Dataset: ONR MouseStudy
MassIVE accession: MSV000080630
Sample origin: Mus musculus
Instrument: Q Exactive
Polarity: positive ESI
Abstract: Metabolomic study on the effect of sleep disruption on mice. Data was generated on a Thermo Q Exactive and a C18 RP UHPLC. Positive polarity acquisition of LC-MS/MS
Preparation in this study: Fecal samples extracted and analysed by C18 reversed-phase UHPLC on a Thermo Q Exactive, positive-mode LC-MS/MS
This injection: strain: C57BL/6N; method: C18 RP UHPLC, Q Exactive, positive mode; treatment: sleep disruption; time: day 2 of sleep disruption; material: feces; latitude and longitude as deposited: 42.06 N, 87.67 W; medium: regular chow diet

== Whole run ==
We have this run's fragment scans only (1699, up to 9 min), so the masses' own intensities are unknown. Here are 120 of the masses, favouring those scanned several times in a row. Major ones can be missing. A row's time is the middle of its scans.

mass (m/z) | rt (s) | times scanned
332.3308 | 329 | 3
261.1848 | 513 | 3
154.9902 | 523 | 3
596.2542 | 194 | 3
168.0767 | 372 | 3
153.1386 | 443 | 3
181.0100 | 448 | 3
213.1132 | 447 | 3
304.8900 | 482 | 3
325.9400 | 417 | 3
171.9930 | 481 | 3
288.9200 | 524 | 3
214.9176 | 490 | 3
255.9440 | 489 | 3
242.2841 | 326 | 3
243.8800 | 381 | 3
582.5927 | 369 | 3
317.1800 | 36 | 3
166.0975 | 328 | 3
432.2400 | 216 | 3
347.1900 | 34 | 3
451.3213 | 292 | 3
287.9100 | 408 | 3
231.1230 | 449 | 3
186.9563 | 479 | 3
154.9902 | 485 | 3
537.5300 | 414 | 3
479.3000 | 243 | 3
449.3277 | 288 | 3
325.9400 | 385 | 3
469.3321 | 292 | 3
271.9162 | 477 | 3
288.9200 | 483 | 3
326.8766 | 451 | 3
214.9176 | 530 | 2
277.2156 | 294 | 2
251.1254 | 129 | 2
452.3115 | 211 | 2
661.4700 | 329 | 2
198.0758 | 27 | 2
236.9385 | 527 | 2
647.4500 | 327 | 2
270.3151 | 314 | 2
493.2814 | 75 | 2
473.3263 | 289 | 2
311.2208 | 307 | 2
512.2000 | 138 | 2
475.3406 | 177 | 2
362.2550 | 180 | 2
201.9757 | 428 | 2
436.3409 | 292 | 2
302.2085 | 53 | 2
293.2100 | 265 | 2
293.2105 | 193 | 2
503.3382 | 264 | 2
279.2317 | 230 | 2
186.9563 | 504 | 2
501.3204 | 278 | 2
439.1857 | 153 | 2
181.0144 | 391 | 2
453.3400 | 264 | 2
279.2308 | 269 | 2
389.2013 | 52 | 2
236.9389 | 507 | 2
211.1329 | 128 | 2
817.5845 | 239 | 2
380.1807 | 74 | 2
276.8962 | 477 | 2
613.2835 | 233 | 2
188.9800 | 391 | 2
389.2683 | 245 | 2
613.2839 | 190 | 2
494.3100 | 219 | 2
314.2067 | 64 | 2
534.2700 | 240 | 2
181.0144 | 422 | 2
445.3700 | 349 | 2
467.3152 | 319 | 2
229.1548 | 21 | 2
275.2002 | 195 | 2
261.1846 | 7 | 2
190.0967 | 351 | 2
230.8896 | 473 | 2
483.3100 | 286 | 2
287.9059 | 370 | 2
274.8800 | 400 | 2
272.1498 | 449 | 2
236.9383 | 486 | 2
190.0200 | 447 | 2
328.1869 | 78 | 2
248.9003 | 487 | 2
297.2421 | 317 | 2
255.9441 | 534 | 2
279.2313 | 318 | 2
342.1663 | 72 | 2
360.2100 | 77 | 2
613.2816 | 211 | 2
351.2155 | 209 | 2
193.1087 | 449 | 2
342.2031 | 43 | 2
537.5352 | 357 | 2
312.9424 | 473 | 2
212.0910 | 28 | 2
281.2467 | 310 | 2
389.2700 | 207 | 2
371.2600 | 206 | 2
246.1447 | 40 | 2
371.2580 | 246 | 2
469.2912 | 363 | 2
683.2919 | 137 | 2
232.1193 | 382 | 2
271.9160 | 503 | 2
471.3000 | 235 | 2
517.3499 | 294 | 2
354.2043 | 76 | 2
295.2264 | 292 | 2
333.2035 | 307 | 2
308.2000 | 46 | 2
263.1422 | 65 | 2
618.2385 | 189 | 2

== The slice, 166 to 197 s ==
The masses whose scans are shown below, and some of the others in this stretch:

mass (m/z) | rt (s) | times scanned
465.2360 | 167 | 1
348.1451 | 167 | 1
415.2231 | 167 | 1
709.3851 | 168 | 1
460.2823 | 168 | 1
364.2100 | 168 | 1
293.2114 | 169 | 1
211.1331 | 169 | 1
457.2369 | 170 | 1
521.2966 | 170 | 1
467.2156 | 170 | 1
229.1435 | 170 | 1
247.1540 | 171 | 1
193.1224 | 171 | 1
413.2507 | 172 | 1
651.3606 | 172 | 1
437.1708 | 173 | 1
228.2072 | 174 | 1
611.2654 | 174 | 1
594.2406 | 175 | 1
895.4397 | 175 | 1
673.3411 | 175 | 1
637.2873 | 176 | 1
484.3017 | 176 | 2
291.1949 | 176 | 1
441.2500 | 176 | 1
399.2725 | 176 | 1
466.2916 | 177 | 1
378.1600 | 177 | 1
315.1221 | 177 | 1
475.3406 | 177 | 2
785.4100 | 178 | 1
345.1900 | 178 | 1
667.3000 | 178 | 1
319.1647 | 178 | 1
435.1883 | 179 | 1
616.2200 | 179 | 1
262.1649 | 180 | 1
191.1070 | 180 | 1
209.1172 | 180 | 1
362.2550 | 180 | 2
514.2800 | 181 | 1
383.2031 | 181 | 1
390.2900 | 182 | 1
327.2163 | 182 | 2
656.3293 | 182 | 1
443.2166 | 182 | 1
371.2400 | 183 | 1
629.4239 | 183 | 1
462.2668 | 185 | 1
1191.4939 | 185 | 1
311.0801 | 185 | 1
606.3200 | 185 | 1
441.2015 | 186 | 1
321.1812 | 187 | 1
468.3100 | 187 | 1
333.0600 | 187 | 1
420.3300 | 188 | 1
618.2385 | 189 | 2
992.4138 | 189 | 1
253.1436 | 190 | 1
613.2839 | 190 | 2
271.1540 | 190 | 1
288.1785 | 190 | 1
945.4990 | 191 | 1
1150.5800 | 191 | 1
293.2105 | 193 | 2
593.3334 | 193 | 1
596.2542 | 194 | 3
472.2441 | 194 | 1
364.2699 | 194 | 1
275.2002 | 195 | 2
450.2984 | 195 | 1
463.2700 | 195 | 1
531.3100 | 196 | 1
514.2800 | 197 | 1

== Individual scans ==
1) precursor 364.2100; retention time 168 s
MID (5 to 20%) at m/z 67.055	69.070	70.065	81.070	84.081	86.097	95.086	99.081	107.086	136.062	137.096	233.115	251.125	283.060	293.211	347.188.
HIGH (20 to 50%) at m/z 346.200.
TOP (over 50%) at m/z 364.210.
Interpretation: Ion C18H31NNaO5+, likely [M+Na]+ of C18H31NO5; structure open.
Peak assignments: 67.055 = C5H7+; 69.070 = C5H9+; 70.065 = C4H8N+; 81.070 = C6H9+; 84.081 = C5H10N+; 86.097 = C5H12N+; 95.086 = C7H11+; 99.081 = C6H11O+; 107.086 = C8H11+; 136.062 = C4H10NO4+; 137.096 = C9H13O+; 233.115 = C12H18NaO3+ (loss of C6H13NO2); 251.125 = C12H20NaO4+ (loss of C6H11NO); 346.200 = C18H29NNaO4+ (loss of H2O); 364.210 = C18H31NNaO5+ precursor

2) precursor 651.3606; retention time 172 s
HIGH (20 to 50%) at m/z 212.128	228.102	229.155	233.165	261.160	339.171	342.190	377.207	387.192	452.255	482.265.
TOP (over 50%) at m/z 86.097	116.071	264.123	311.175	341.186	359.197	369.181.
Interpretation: Tentative composition C32H51N4O10+.
Peak assignments: 86.097 = C5H12N+; 116.071 = C5H10NO2+; 212.128 = C11H18NO3+; 228.102 = C14H14NO2+; 229.155 = C11H21N2O3+; 233.165 = C14H21N2O+; 261.160 = C15H21N2O2+; 264.123 = C14H18NO4+; 311.175 = C19H23N2O2+; 339.171 = C20H23N2O3+; 341.186 = C20H25N2O3+; 359.197 = C20H27N2O4+; 369.181 = C21H25N2O4+; 377.207 = C20H29N2O5+; 387.192 = C21H27N2O5+

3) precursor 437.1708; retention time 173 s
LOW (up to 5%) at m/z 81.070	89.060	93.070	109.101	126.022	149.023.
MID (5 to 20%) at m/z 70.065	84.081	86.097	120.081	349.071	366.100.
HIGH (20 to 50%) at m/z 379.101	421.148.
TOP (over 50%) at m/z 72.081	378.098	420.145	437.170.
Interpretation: Tentative composition C24H25N2O6+. A better scan would help confirm this.
Peak assignments: 70.065 = C4H8N+; 72.081 = C4H10N+; 81.070 = C6H9+; 84.081 = C5H10N+; 86.097 = C5H12N+; 120.081 = C8H10N+; 349.071 = C20H13O6+ (loss of C4H12N2); 378.098 = C21H16NO6+ (loss of C3H9N); 420.145 = C24H22NO6+ (loss of NH3); 437.170 = C24H25N2O6+ precursor

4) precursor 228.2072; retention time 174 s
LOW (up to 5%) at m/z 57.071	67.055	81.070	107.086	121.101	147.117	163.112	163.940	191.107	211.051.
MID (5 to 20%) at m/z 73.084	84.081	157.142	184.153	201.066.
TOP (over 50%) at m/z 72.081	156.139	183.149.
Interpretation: Composition C12H26N3O+; not identified further. A better scan would help confirm this.
Peak assignments: 57.071 = C4H9+ (loss of C8H17N3O); 72.081 = C4H10N+ (loss of C8H16N2O); 81.070 = C6H9+ (loss of C6H17N3O); 84.081 = C5H10N+ (loss of C7H16N2O); 121.101 = C9H13+; 156.139 = C9H18NO+ (loss of C3H8N2); 183.149 = C10H19N2O+ (loss of C2H7N)

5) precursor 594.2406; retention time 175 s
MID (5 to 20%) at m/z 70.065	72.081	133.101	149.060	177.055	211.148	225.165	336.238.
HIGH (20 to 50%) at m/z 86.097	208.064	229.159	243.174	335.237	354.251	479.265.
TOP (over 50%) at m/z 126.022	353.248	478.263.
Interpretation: Ion C26H44NO10S2+, likely [M+H]+ of C26H43NO10S2; structure open.
Peak assignments: 70.065 = C4H8N+; 72.081 = C4H10N+; 86.097 = C5H12N+; 126.022 = C2H8NO3S+; 133.101 = C10H13+; 149.060 = C9H9O2+; 177.055 = C10H9O3+; 208.064 = C7H14NO4S+; 211.148 = C16H19+; 225.165 = C17H21+; 229.159 = C16H21O+; 243.174 = C17H23O+; 335.237 = C24H31O+; 353.248 = C24H33O2+
Structure candidates for C26H43NO10S2 [M+H]+, most likely first: CC(CCC(=O)NCCS(=O)(=O)O)C1CCC2C3C(OS(=O)(=O)O)CC4CC(=O)CCC4(C)C3CC(O)C12C (in silico) (0.08); CC(CCC(=O)NCCS(=O)(=O)O)C1CCC2C3C(O)C=C4CC(OS(=O)(=O)O)CCC4(C)C3CC(O)C12C (0.07); CC(CCC(=O)NCCS(=O)(=O)O)C1CCC2C3C(O)CC4CC(=O)CCC4(C)C3CC(OS(=O)(=O)O)C12C (in silico) (0.06); not listed (0.79)

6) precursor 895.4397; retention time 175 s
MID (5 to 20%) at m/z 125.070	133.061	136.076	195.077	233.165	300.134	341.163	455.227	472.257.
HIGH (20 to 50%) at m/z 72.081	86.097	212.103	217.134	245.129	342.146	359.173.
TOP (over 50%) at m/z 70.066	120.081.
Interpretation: Small ions: 120.081 C8H10N+, 86.097 C5H12N+, 72.081 C4H10N+, 70.066 C4H8N+. No formula scored well. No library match.

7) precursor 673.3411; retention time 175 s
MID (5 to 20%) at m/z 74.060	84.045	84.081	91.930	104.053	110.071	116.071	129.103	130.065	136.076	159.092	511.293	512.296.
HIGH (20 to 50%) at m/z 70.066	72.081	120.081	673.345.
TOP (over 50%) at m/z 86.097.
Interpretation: Tentative composition C32H50N4NaO10+. A better scan would help confirm this.
Peak assignments: 70.066 = C4H8N+; 72.081 = C4H10N+; 74.060 = C3H8NO+; 84.045 = C4H6NO+; 84.081 = C5H10N+; 86.097 = C5H12N+; 110.071 = C5H8N3+; 116.071 = C5H10NO2+; 120.081 = C8H10N+; 129.103 = C6H13N2O+; 130.065 = C9H8N+; 136.076 = C8H10NO+; 159.092 = C10H11N2+; 673.345 = C32H50N4NaO10+ precursor

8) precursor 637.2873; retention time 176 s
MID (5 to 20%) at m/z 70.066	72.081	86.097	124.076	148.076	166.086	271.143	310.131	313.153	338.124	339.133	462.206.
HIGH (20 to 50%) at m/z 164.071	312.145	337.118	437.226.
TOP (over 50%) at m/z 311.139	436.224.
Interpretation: Ion C33H41N4O9+, likely [M+H]+ of C33H40N4O9; structure open.
Peak assignments: 70.066 = C4H8N+; 72.081 = C4H10N+; 86.097 = C5H12N+; 124.076 = C7H10NO+; 148.076 = C9H10NO+; 164.071 = C9H10NO2+; 166.086 = C9H12NO2+; 271.143 = C16H19N2O2+; 311.139 = C18H19N2O3+; 337.118 = C19H17N2O4+; 338.124 = C16H20NO7+; 436.224 = C25H30N3O4+

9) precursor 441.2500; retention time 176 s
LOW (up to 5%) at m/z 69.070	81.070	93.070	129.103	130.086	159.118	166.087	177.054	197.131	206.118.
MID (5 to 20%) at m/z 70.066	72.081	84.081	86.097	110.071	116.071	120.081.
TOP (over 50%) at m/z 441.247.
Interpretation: Tentative formulas, best first: C24H33N4O4+ 0.53. The first would be C24H32N4O4 as [M+H]+. Under C24H33N4O4+: peaks explained: 206.118 C12H16NO2+, 197.131 C15H17+, 177.054 C10H9O3+, 166.087 C9H12NO2+, 159.118 C12H15+, 130.086 C6H12NO2+, 129.103 C6H13N2O+, 120.081 C8H10N+, 116.071 C5H10NO2+, 110.071 C5H8N3+, 93.070 C7H9+, 86.097 C5H12N+, 84.081 C5H10N+, 81.070 C6H9+, 72.081 C4H10N+, 70.066 C4H8N+, 69.070 C5H9+. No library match.

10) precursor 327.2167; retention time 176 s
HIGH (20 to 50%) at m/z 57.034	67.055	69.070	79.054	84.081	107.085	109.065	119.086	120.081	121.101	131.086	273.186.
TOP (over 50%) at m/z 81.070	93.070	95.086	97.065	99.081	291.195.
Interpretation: Mass differences fit 2 H2O to 291.195, 3 H2O to 273.186. Small ions: 131.086 C10H11+, 121.101 C9H13+, 120.081 C8H10N+, 119.086 C9H11+, 107.085 C8H11+, 95.086 C7H11+, 93.070 C7H9+, 84.081 C5H10N+, 81.070 C6H9+, 79.054 C6H7+, 69.070 C5H9+, 67.055 C5H7+, 57.034 C3H5O+. No formula scored well. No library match.

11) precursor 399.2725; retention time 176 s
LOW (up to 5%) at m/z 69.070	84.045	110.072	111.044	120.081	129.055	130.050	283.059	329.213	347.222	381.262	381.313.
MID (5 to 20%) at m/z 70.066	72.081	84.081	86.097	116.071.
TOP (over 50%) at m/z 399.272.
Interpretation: Mass differences fit H2O to 381.262. Small ions: 130.050 C5H8NO3+, 120.081 C8H10N+, 116.071 C5H10NO2+, 86.097 C5H12N+, 84.081 C5H10N+, 84.045 C4H6NO+, 72.081 C4H10N+, 70.066 C4H8N+, 69.070 C5H9+. No formula scored well. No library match.

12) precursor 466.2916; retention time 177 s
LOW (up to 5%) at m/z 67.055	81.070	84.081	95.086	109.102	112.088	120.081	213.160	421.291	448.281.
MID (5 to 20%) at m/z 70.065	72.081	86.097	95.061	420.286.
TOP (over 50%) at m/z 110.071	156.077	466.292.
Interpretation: Tentative composition C24H40N3O6+.
Peak assignments: 67.055 = C5H7+; 70.065 = C4H8N+; 72.081 = C4H10N+; 81.070 = C6H9+; 84.081 = C5H10N+; 86.097 = C5H12N+; 95.061 = C5H7N2+; 95.086 = C7H11+; 109.102 = C8H13+; 110.071 = C5H8N3+; 112.088 = C5H10N3+; 120.081 = C8H10N+; 156.077 = C6H10N3O2+; 213.160 = C11H21N2O2+; 420.286 = C23H38N3O4+ (loss of CH2O2); 448.281 = C24H38N3O5+ (loss of H2O); 466.292 = C24H40N3O6+ precursor

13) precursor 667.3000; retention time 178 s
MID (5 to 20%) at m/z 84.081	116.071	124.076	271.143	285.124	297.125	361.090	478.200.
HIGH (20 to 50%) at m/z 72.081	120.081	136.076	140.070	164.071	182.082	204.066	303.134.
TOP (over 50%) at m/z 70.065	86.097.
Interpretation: Small ions: 120.081 C8H10N+, 116.071 C5H10NO2+, 86.097 C5H12N+, 84.081 C5H10N+, 72.081 C4H10N+, 70.065 C4H8N+. No formula scored well. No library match.

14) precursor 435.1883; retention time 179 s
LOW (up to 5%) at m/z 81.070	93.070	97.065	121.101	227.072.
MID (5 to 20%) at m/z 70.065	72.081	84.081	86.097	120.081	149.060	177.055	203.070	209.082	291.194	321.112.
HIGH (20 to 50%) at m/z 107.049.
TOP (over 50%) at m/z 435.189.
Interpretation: Ion C23H28N2NaO5+, likely [M+Na]+ of C23H28N2O5; structure open. Likely class: Cinnamic acids and derivatives. Another ion of the same compound would help confirm this.
Peak assignments: 70.065 = C4H8N+; 72.081 = C4H10N+; 81.070 = C6H9+; 84.081 = C5H10N+; 86.097 = C5H12N+; 93.070 = C7H9+; 97.065 = C6H9O+; 107.049 = C7H7O+; 120.081 = C8H10N+; 121.101 = C9H13+; 149.060 = C9H9O2+; 177.055 = C10H9O3+; 203.070 = C12H11O3+; 209.082 = C11H13O4+; 227.072 = C14H11O3+; 435.189 = C23H28N2NaO5+ precursor

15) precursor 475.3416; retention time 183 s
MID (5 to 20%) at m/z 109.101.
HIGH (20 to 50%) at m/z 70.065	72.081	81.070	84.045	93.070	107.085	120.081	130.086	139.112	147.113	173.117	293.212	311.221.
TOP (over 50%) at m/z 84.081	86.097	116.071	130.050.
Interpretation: Small ions: 130.050 C5H8NO3+, 120.081 C8H10N+, 116.071 C5H10NO2+, 109.101 C8H13+, 107.085 C8H11+, 93.070 C7H9+, 86.097 C5H12N+, 84.081 C5H10N+, 84.045 C4H6NO+, 81.070 C6H9+, 72.081 C4H10N+, 70.065 C4H8N+. No formula scored well. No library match.

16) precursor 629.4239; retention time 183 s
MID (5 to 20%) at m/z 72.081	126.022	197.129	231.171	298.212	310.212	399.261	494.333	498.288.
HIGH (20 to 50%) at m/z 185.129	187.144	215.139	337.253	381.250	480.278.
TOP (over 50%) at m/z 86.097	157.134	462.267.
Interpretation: Ion C30H57N6O8+, likely [M+H]+ of C30H56N6O8; structure open.
Peak assignments: 72.081 = C4H10N+; 86.097 = C5H12N+; 157.134 = C8H17N2O+; 185.129 = C9H17N2O2+; 187.144 = C9H19N2O2+; 197.129 = C10H17N2O2+; 215.139 = C10H19N2O3+; 231.171 = C11H23N2O3+; 298.212 = C15H28N3O3+; 310.212 = C16H28N3O3+; 337.253 = C24H33O+; 399.261 = C19H35N4O5+; 494.333 = C25H44N5O5+ (loss of C5H13NO3)

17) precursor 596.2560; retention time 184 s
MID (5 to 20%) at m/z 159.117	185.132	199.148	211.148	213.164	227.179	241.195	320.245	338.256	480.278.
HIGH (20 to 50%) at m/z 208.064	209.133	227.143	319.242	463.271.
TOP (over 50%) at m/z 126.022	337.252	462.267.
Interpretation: [M+H]+ of C26H45NO10S2; a weak lead is 3-Sulfocholyltaurine, CC(CCC(=O)NCCS(=O)(=O)O)C1CCC2C3C(O)CC4CC(OS(=O)(=O)O)CCC4(C)C3CC(O)C12C or something close to it.
Peak assignments: 126.022 = C2H8NO3S+; 159.117 = C12H15+; 185.132 = C14H17+; 199.148 = C15H19+; 208.064 = C7H14NO4S+; 209.133 = C16H17+; 211.148 = C16H19+; 213.164 = C16H21+; 227.143 = C16H19O+; 227.179 = C17H23+; 241.195 = C18H25+; 319.242 = C24H31+; 337.252 = C24H33O+
Structure candidates for C26H45NO10S2 [M+H]+, most likely first: 3-Sulfocholyltaurine, CC(CCC(=O)NCCS(=O)(=O)O)C1CCC2C3C(O)CC4CC(OS(=O)(=O)O)CCC4(C)C3CC(O)C12C (0.40); CC(CCC(=O)NCCS(=O)(=O)O)C1CCC2C3C(OS(=O)(=O)O)CC4CC(O)CCC4(C)C3CC(O)C12C (0.13); CC(CCC(=O)NCCS(=O)(=O)O)C1CCC2C3C(OS(=O)(=O)O)C(O)C4CC(O)CCC4(C)C3CCC12C (0.06); not listed (0.41)

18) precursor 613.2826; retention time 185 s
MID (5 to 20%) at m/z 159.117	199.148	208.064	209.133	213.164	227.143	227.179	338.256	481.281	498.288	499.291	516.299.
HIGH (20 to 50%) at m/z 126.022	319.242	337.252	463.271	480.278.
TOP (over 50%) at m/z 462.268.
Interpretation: Elutes with scan 17, and together they fit one molecule, C26H45NO10S2, as [M+H]+ there and [M+NH4]+ here. [M+NH4]+ of C26H45NO10S2; a weak lead is 3-Sulfocholyltaurine, CC(CCC(=O)NCCS(=O)(=O)O)C1CCC2C3C(O)CC4CC(OS(=O)(=O)O)CCC4(C)C3CC(O)C12C or something close to it.
Peak assignments: 126.022 = C2H8NO3S+; 159.117 = C12H15+; 199.148 = C15H19+; 208.064 = C7H14NO4S+; 213.164 = C16H21+; 227.143 = C16H19O+; 227.179 = C17H23+; 498.288 = C23H48NO6S2+ (loss of C3HNO4); 516.299 = C26H46NO7S+ (loss of H3NO3S)
Structure candidates for C26H45NO10S2 [M+NH4]+, most likely first: 3-Sulfocholyltaurine, CC(CCC(=O)NCCS(=O)(=O)O)C1CCC2C3C(O)CC4CC(OS(=O)(=O)O)CCC4(C)C3CC(O)C12C (0.28); CC(CCC(=O)NCCS(=O)(=O)O)C1CCC2C3C(OS(=O)(=O)O)CC4CC(O)CCC4(C)C3CC(O)C12C (0.14); CC(CCC(=O)NCCS(=O)(=O)O)C1CCC2C3C(O)CC4CC(O)CCC4(C)C3CC(OS(=O)(=O)O)C12C (in silico) (0.03); not listed (0.55)

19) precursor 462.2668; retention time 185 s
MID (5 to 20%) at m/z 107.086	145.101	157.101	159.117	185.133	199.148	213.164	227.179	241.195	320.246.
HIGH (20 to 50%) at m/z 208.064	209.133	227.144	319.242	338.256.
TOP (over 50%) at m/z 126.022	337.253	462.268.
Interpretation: Tentative composition C26H40NO4S+.
Peak assignments: 107.086 = C8H11+; 126.022 = C2H8NO3S+; 145.101 = C11H13+; 157.101 = C12H13+; 159.117 = C12H15+; 185.133 = C14H17+; 199.148 = C15H19+; 208.064 = C7H14NO4S+; 209.133 = C16H17+; 213.164 = C16H21+; 227.144 = C16H19O+; 227.179 = C17H23+; 241.195 = C18H25+; 319.242 = C24H31+; 337.253 = C24H33O+ (loss of C2H7NO3S); 462.268 = C26H40NO4S+ precursor

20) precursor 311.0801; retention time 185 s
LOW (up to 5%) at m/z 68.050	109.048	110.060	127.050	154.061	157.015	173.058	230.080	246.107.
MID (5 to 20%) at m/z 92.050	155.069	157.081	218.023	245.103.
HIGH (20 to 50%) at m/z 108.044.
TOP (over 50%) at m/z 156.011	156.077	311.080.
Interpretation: [M+H]+, C12H14N4O4S, COc1cc(NS(=O)(=O)c2ccc(N)cc2)nc(OC)n1, Sulfadimethoxine [level 2] Alternative with the same formula: Sulfadoxine (COc1ncnc(NS(=O)(=O)c2ccc(N)cc2)c1OC). Belongs to Benzenoids / Benzene and substituted derivatives.
Peak assignments: 92.050 = C6H6N+; 108.044 = C6H6NO+; 110.060 = C6H8NO+; 127.050 = C5H7N2O2+ (loss of C7H8N2O2S); 154.061 = C6H8N3O2+ (loss of C6H7NO2S); 156.011 = C6H6NO2S+ (loss of C6H9N3O2); 156.077 = C6H10N3O2+ (loss of C6H5NO2S); 218.023 = C6H8N3O4S+ (loss of C6H7N); 245.103 = C12H13N4O2+ (loss of H2O2S); 311.080 = C12H15N4O4S+ precursor

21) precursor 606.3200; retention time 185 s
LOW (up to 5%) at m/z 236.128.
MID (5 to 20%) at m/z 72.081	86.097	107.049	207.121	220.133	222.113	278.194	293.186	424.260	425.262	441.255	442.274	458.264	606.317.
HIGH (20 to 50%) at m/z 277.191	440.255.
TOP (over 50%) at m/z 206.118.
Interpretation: Tentative composition C34H44N3O7+.
Peak assignments: 72.081 = C4H10N+; 86.097 = C5H12N+; 107.049 = C7H7O+; 206.118 = C12H16NO2+; 220.133 = C13H18NO2+; 222.113 = C12H16NO3+; 236.128 = C13H18NO3+; 277.191 = C16H25N2O2+; 293.186 = C16H25N2O3+; 424.260 = C25H34N3O3+ (loss of C9H10O4); 440.255 = C25H34N3O4+ (loss of C9H10O3); 441.255 = C29H33N2O2+ (loss of C5H11NO5); 458.264 = C25H36N3O5+ (loss of C9H8O2); 606.317 = C34H44N3O7+ precursor
Structure candidates for C34H43N3O7 [M+H]+, most likely first: O=C(CCc1ccc(O)cc1)NCCCCN(CCCNC(=O)CCc1ccc(O)cc1)C(=O)CCc1ccc(O)c(O)c1 (in silico) (0.06); O=C(CCc1ccc(O)c(O)c1)NCCCCN(CCCNC(=O)CCc1ccc(O)cc1)C(=O)CCc1ccc(O)cc1 (in silico) (0.04); not listed (0.90)

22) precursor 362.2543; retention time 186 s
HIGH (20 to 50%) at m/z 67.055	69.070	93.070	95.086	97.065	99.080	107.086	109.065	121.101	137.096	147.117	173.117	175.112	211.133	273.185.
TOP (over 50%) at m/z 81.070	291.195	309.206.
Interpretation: Ion C18H36NO6+, likely [M+NH4]+ of C18H32O6; structure open.
Peak assignments: 67.055 = C5H7+; 69.070 = C5H9+; 81.070 = C6H9+; 93.070 = C7H9+; 95.086 = C7H11+; 97.065 = C6H9O+; 99.080 = C6H11O+; 107.086 = C8H11+; 109.065 = C7H9O+; 121.101 = C9H13+; 137.096 = C9H13O+; 147.117 = C11H15+; 173.117 = C9H17O3+ (loss of C9H19NO3); 175.112 = C12H15O+; 273.185 = C18H25O2+; 291.195 = C18H27O3+; 309.206 = C18H29O4+ (loss of 2 H2O + NH3)
Structure candidates for C18H32O6 [M+NH4]+, most likely first: delta14-10-PhytoF, CCC(O)C=CC1OC(C(O)CCCCCCCC(=O)O)CC1O (0.13); delta14-9-PhytoF, CCC(O)C=CC(O)C1CC(O)C(CCCCCCCC(=O)O)O1 (0.09); delta10-13-PhytoF, CCC1OC(C(O)C=CC(O)CCCCCCCC(=O)O)CC1O (0.04); FA 18:2+4O, CCC(O)C1CC(O)C(C=CC(O)CCCCCCCC(=O)O)O1 (0.04); not listed (0.70)

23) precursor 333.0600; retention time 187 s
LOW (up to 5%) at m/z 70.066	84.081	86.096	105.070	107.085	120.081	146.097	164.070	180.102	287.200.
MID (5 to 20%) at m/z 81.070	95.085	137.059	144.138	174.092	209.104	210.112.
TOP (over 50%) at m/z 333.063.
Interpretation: Elutes with scan 20, and the two masses fit one molecule, C12H14N4O4S, as [M+H]+ there and [M+Na]+ here. [M+Na]+ of C12H14N4O4S; best candidate, uncertain: Sulfadimethoxine, COc1cc(NS(=O)(=O)c2ccc(N)cc2)nc(OC)n1. Another ion of the same compound would help confirm this.
Peak assignments: 70.066 = C4H8N+; 81.070 = C6H9+; 84.081 = C5H10N+; 95.085 = C7H11+; 105.070 = C8H9+; 107.085 = C8H11+; 120.081 = C8H10N+; 137.059 = C8H9O2+ (loss of C4H5N4NaO2S); 146.097 = C10H12N+ (loss of C2H2N3NaO4S); 164.070 = C9H10NO2+ (loss of C3H4N3NaO2S); 174.092 = C11H12NO+ (loss of CH2N3NaO3S); 180.102 = C10H14NO2+ (loss of C2N3NaO2S); 209.104 = C9H13N4O2+ (loss of C3HNaO2S); 333.063 = C12H14N4NaO4S+ precursor

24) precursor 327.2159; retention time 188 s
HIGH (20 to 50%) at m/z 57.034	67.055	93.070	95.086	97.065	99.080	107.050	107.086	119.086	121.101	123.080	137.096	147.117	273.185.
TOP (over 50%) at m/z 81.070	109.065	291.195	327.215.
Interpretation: The ion is best explained as C18H31O5+.
Peak assignments: 57.034 = C3H5O+; 67.055 = C5H7+; 81.070 = C6H9+; 93.070 = C7H9+; 95.086 = C7H11+; 97.065 = C6H9O+; 99.080 = C6H11O+; 107.050 = C7H7O+; 107.086 = C8H11+; 109.065 = C7H9O+; 119.086 = C9H11+; 121.101 = C9H13+; 123.080 = C8H11O+; 137.096 = C9H13O+ (loss of C9H18O4); 147.117 = C11H15+ (loss of C7H16O5); 273.185 = C18H25O2+ (loss of 3 H2O); 291.195 = C18H27O3+ (loss of 2 H2O); 327.215 = C18H31O5+ precursor

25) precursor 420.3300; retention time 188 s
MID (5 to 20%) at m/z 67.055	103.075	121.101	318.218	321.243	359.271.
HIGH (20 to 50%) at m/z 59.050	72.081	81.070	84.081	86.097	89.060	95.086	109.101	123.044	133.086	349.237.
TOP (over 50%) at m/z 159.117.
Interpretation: Small ions: 159.117 C12H15+, 121.101 C9H13+, 109.101 C8H13+, 95.086 C7H11+, 89.060 C4H9O2+, 86.097 C5H12N+, 84.081 C5H10N+, 81.070 C6H9+, 72.081 C4H10N+, 67.055 C5H7+, 59.050 C3H7O+. Tentative formulas, best first: C22H46NO6+ 0.17. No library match.

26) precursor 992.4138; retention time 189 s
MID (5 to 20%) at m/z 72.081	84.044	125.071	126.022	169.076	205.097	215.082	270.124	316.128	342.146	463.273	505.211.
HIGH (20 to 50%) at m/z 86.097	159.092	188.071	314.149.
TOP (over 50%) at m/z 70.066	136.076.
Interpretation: [M+H]+ of C50H57N9O13: Legumenin, CC(C)C1NC(=O)C2NC(=O)C(Cc3ccc(O)cc3)NC(=O)C3CCCN3C(=O)C3CC(Oc4ccc(cc4)CC(NC1=O)C(=O)NC(C(C)O)C(=O)NC(C(=O)O)Cc1cn2c2ccccc12)C(=O)N3, or an isomer much like it.
Peak assignments: 70.066 = C4H8N+; 72.081 = C4H10N+; 84.044 = C4H6NO+; 86.097 = C5H12N+; 125.071 = C6H9N2O+; 136.076 = C8H10NO+; 159.092 = C10H11N2+; 169.076 = C11H9N2+; 188.071 = C11H10NO2+; 205.097 = C11H13N2O2+; 215.082 = C12H11N2O2+; 270.124 = C15H16N3O2+
Structure candidates for C50H57N9O13 [M+H]+, most likely first: Legumenin, CC(C)C1NC(=O)C2NC(=O)C(Cc3ccc(O)cc3)NC(=O)C3CCCN3C(=O)C3CC(Oc4ccc(cc4)CC(NC1=O)C(=O)NC(C(C)O)C(=O)NC(C(=O)O)Cc1cn2c2ccccc12)C(=O)N3 (0.39); not listed (0.61)

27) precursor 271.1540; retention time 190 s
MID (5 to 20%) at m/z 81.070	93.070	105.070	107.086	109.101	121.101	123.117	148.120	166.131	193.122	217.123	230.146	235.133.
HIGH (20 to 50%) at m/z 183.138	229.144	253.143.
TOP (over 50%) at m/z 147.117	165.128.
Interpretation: Ion C14H23O5+, likely [M+H]+ of C14H22O5; structure open.
Peak assignments: 81.070 = C6H9+ (loss of C8H14O5); 93.070 = C7H9+ (loss of C7H14O5); 105.070 = C8H9+ (loss of C6H14O5); 107.086 = C8H11+ (loss of C6H12O5); 109.101 = C8H13+ (loss of C6H10O5); 121.101 = C9H13+ (loss of C5H10O5); 123.117 = C9H15+ (loss of C5H8O5); 147.117 = C11H15+ (loss of C3H8O5); 165.128 = C11H17O+ (loss of C3H6O4); 183.138 = C11H19O2+ (loss of C3H4O3); 193.122 = C12H17O2+ (loss of C2H6O3); 217.123 = C14H17O2+ (loss of 3 H2O); 229.144 = C12H21O4+ (loss of C2H2O); 235.133 = C14H19O3+ (loss of 2 H2O); 253.143 = C14H21O4+ (loss of H2O)

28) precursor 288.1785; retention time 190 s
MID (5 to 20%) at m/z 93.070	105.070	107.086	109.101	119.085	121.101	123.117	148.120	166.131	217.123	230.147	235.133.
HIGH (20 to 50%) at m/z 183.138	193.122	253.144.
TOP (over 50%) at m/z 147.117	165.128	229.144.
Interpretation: Elutes with scan 27, and the two masses fit one molecule, C14H22O5, as [M+H]+ there and [M+NH4]+ here. From this scan alone: Small ions: 147.117 C11H15+, 123.117 C9H15+, 121.101 C9H13+, 119.085 C9H11+, 109.101 C8H13+, 107.086 C8H11+, 105.070 C8H9+, 93.070 C7H9+. Tentative formulas, best first: C14H26NO5+ 0.24. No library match. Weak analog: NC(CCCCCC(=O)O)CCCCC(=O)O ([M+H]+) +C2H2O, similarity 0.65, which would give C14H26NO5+.

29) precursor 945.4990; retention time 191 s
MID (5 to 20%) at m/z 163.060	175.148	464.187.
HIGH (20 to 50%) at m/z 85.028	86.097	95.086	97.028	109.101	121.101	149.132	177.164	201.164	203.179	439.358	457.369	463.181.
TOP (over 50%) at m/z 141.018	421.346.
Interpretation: Small ions: 149.132 C11H17+, 121.101 C9H13+, 109.101 C8H13+, 95.086 C7H11+, 86.097 C5H12N+, 85.028 C4H5O2+. No formula scored well. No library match.

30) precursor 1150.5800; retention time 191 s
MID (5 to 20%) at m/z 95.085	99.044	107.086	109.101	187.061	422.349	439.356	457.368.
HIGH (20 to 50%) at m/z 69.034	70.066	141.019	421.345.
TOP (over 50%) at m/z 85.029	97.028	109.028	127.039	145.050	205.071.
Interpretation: Small ions: 109.101 C8H13+, 107.086 C8H11+, 95.085 C7H11+, 85.029 C4H5O2+, 70.066 C4H8N+. No formula scored well. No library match.

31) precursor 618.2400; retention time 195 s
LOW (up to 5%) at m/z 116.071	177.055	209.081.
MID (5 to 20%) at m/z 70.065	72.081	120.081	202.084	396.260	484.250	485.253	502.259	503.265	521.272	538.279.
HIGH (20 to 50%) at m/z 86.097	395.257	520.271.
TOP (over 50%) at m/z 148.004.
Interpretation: Comes out with scan 17, and together they fit one molecule, C26H45NO10S2, as [M+H]+ there and [M+Na]+ here. [M+Na]+ of C26H45NO10S2; a weak lead is 3-Sulfocholyltaurine, CC(CCC(=O)NCCS(=O)(=O)O)C1CCC2C3C(O)CC4CC(OS(=O)(=O)O)CCC4(C)C3CC(O)C12C or something close to it. Likely class: Steroids and steroid derivatives.
Peak assignments: 70.065 = C4H8N+; 72.081 = C4H10N+; 86.097 = C5H12N+; 120.081 = C8H10N+; 202.084 = C10H13NNaO2+; 209.081 = C11H13O4+; 520.271 = C26H43NNaO6S+ (loss of H2O4S); 538.279 = C26H45NNaO7S+ (loss of SO3)
Structure candidates for C26H45NO10S2 [M+Na]+, most likely first: 3-Sulfocholyltaurine, CC(CCC(=O)NCCS(=O)(=O)O)C1CCC2C3C(O)CC4CC(OS(=O)(=O)O)CCC4(C)C3CC(O)C12C (0.13); CC(CCC(=O)NCCS(=O)(=O)O)C1CCC2C3C(OS(=O)(=O)O)CC4CC(O)CCC4(C)C3CC(O)C12C (0.09); CC(CCC(=O)NCCS(=O)(=O)O)C1CCC2C3C(OS(=O)(=O)O)C(O)C4CC(O)CCC4(C)C3CCC12C (0.07); not listed (0.71)

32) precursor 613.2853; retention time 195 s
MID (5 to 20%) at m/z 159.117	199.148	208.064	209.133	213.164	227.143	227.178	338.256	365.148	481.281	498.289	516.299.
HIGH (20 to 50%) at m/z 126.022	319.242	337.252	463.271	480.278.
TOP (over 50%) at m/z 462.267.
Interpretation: Comes out with scan 17, and the two masses fit one molecule, C26H45NO10S2, as [M+H]+ there and [M+NH4]+ here. [M+NH4]+ of C26H45NO10S2; a weak lead is 3-Sulfocholyltaurine, CC(CCC(=O)NCCS(=O)(=O)O)C1CCC2C3C(O)CC4CC(OS(=O)(=O)O)CCC4(C)C3CC(O)C12C or something close to it. Likely class: Steroids and steroid derivatives.
Peak assignments: 126.022 = C2H8NO3S+; 159.117 = C12H15+; 199.148 = C15H19+; 208.064 = C7H14NO4S+; 213.164 = C16H21+; 227.143 = C16H19O+; 227.178 = C17H23+; 365.148 = C16H29O5S2+; 498.289 = C23H48NO6S2+ (loss of C3HNO4); 516.299 = C26H46NO7S+ (loss of H3NO3S)
Structure candidates for C26H45NO10S2 [M+NH4]+, most likely first: 3-Sulfocholyltaurine, CC(CCC(=O)NCCS(=O)(=O)O)C1CCC2C3C(O)CC4CC(OS(=O)(=O)O)CCC4(C)C3CC(O)C12C (0.28); CC(CCC(=O)NCCS(=O)(=O)O)C1CCC2C3C(OS(=O)(=O)O)CC4CC(O)CCC4(C)C3CC(O)C12C (0.14); CC(CCC(=O)NCCS(=O)(=O)O)C1CCC2C3C(O)CC4CC(O)CCC4(C)C3CC(OS(=O)(=O)O)C12C (in silico) (0.03); not listed (0.55)

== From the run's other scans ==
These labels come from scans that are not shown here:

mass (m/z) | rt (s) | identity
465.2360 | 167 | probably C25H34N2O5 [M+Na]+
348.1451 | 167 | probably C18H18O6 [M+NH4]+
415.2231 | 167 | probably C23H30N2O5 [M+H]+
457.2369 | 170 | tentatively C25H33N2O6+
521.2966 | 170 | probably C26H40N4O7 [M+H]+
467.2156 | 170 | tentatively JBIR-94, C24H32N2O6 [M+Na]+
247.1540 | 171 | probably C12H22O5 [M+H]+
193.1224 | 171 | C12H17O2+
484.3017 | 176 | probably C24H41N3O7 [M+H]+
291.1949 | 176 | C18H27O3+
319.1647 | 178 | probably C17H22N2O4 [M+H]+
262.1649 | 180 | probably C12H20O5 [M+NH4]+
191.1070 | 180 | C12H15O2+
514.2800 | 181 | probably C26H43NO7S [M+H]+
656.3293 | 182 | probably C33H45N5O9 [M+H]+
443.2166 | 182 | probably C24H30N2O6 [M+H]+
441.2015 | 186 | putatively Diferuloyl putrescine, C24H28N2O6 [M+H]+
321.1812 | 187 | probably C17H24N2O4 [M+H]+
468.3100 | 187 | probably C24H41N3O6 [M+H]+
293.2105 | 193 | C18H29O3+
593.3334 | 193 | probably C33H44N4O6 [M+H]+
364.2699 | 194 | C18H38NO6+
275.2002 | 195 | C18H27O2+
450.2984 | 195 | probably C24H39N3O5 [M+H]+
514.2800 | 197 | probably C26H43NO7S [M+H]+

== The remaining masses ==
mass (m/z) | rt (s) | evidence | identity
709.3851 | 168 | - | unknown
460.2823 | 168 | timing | probably [M+NH4]+ of the molecule that gives 465.2360 (C25H34N2O5)
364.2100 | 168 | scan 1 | probably C18H31NO5 [M+Na]+
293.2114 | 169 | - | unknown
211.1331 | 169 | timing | probably [M+H-2H2O]+ of the molecule that gives 247.1540 (C12H22O5)
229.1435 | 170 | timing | probably [M+H-H2O]+ of the molecule that gives 247.1540 (C12H22O5)
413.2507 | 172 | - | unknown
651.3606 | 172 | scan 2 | tentatively C32H51N4O10+
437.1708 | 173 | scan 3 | tentatively C24H25N2O6+
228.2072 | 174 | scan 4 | probably C12H26N3O+
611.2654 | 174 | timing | probably [M+NH4]+ of the molecule that gives 594.2406 (C26H43NO10S2)
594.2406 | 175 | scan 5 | probably C26H43NO10S2 [M+H]+
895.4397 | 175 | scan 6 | unknown
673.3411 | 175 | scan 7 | tentatively C32H50N4NaO10+
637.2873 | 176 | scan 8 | probably C33H40N4O9 [M+H]+
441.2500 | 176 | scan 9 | unknown
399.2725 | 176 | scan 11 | unknown
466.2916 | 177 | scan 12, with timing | probably [M+H-H2O]+ of the molecule that gives 484.3017 (C24H41N3O7)
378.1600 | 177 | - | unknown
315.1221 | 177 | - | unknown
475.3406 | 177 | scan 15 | unknown
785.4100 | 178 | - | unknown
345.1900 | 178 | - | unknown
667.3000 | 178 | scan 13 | unknown
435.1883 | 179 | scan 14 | probably C23H28N2O5 [M+Na]+
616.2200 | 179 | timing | probably [M+Na]+ of the molecule that gives 594.2406 (C26H43NO10S2)
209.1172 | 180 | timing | probably [M+H-2H2O]+ of the molecule that gives 262.1649 (C12H20O5)
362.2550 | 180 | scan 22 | probably C18H32O6 [M+NH4]+
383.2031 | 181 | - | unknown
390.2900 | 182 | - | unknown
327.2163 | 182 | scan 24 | C18H31O5+
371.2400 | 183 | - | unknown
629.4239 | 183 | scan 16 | probably C30H56N6O8 [M+H]+
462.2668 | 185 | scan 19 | tentatively C26H40NO4S+
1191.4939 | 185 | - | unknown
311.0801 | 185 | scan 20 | putatively Sulfadimethoxine or an isomer, C12H14N4O4S [M+H]+, often an added standard
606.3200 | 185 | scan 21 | tentatively C34H44N3O7+
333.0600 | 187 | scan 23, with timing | probably [M+Na]+ of the molecule that gives 311.0801 (putatively Sulfadimethoxine or an isomer), often an added standard
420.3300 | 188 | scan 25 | unknown
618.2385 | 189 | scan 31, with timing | probably [M+Na]+ of the molecule that gives 596.2542 (tentatively 3-Sulfocholyltaurine or an isomer)
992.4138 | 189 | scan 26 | Legumenin or an isomer, C50H57N9O13 [M+H]+
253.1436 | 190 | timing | probably [M+H-H2O]+ of the molecule that gives 271.1540 (C14H22O5)
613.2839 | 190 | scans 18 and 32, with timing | probably [M+NH4]+ of the molecule that gives 596.2542 (tentatively 3-Sulfocholyltaurine or an isomer)
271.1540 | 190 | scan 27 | probably C14H22O5 [M+H]+
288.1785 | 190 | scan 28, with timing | probably [M+NH4]+ of the molecule that gives 271.1540 (C14H22O5)
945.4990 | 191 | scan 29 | unknown
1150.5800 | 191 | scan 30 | unknown
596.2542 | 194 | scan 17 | tentatively 3-Sulfocholyltaurine or an isomer, C26H45NO10S2 [M+H]+
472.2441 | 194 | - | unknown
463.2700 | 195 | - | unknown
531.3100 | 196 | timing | probably [M+NH4]+ of the molecule that gives 514.2800 (C26H43NO7S)

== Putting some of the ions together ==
- At 167 s, 2 masses probably come from one molecule, C25H34N2O5: 465.2360 [M+Na]+ and 460.2823 [M+NH4]+.
- At 171 s, 3 masses probably come from one molecule, C12H22O5: 247.1540 [M+H]+, 229.1435 [M+H-H2O]+ and 211.1331 [M+H-2H2O]+.
- At 175 s, 3 masses probably come from one molecule, C26H43NO10S2: 594.2406 [M+H]+, 616.2200 [M+Na]+ and 611.2654 [M+NH4]+.
- At 176 s, 2 masses probably come from one molecule, C24H41N3O7: 484.3017 [M+H]+ and 466.2916 [M+H-H2O]+.
- At 180 s, 2 masses probably come from one molecule, C12H20O5: 262.1649 [M+NH4]+ and 209.1172 [M+H-2H2O]+.
- At 185 s, 2 masses probably come from one molecule, putatively Sulfadimethoxine or an isomer (C12H14N4O4S), often an added standard: 311.0801 [M+H]+ and 333.0600 [M+Na]+.
- At 190 s, 3 masses probably come from one molecule, C14H22O5: 271.1540 [M+H]+, 288.1785 [M+NH4]+ and 253.1436 [M+H-H2O]+.
- At 194 s, 3 masses probably come from one molecule, tentatively 3-Sulfocholyltaurine or an isomer (C26H45NO10S2): 596.2542 [M+H]+, 618.2385 [M+Na]+ and 613.2839 [M+NH4]+.
- At 197 s, 2 masses probably come from one molecule, C26H43NO7S: 514.2800 [M+H]+ and 531.3100 [M+NH4]+.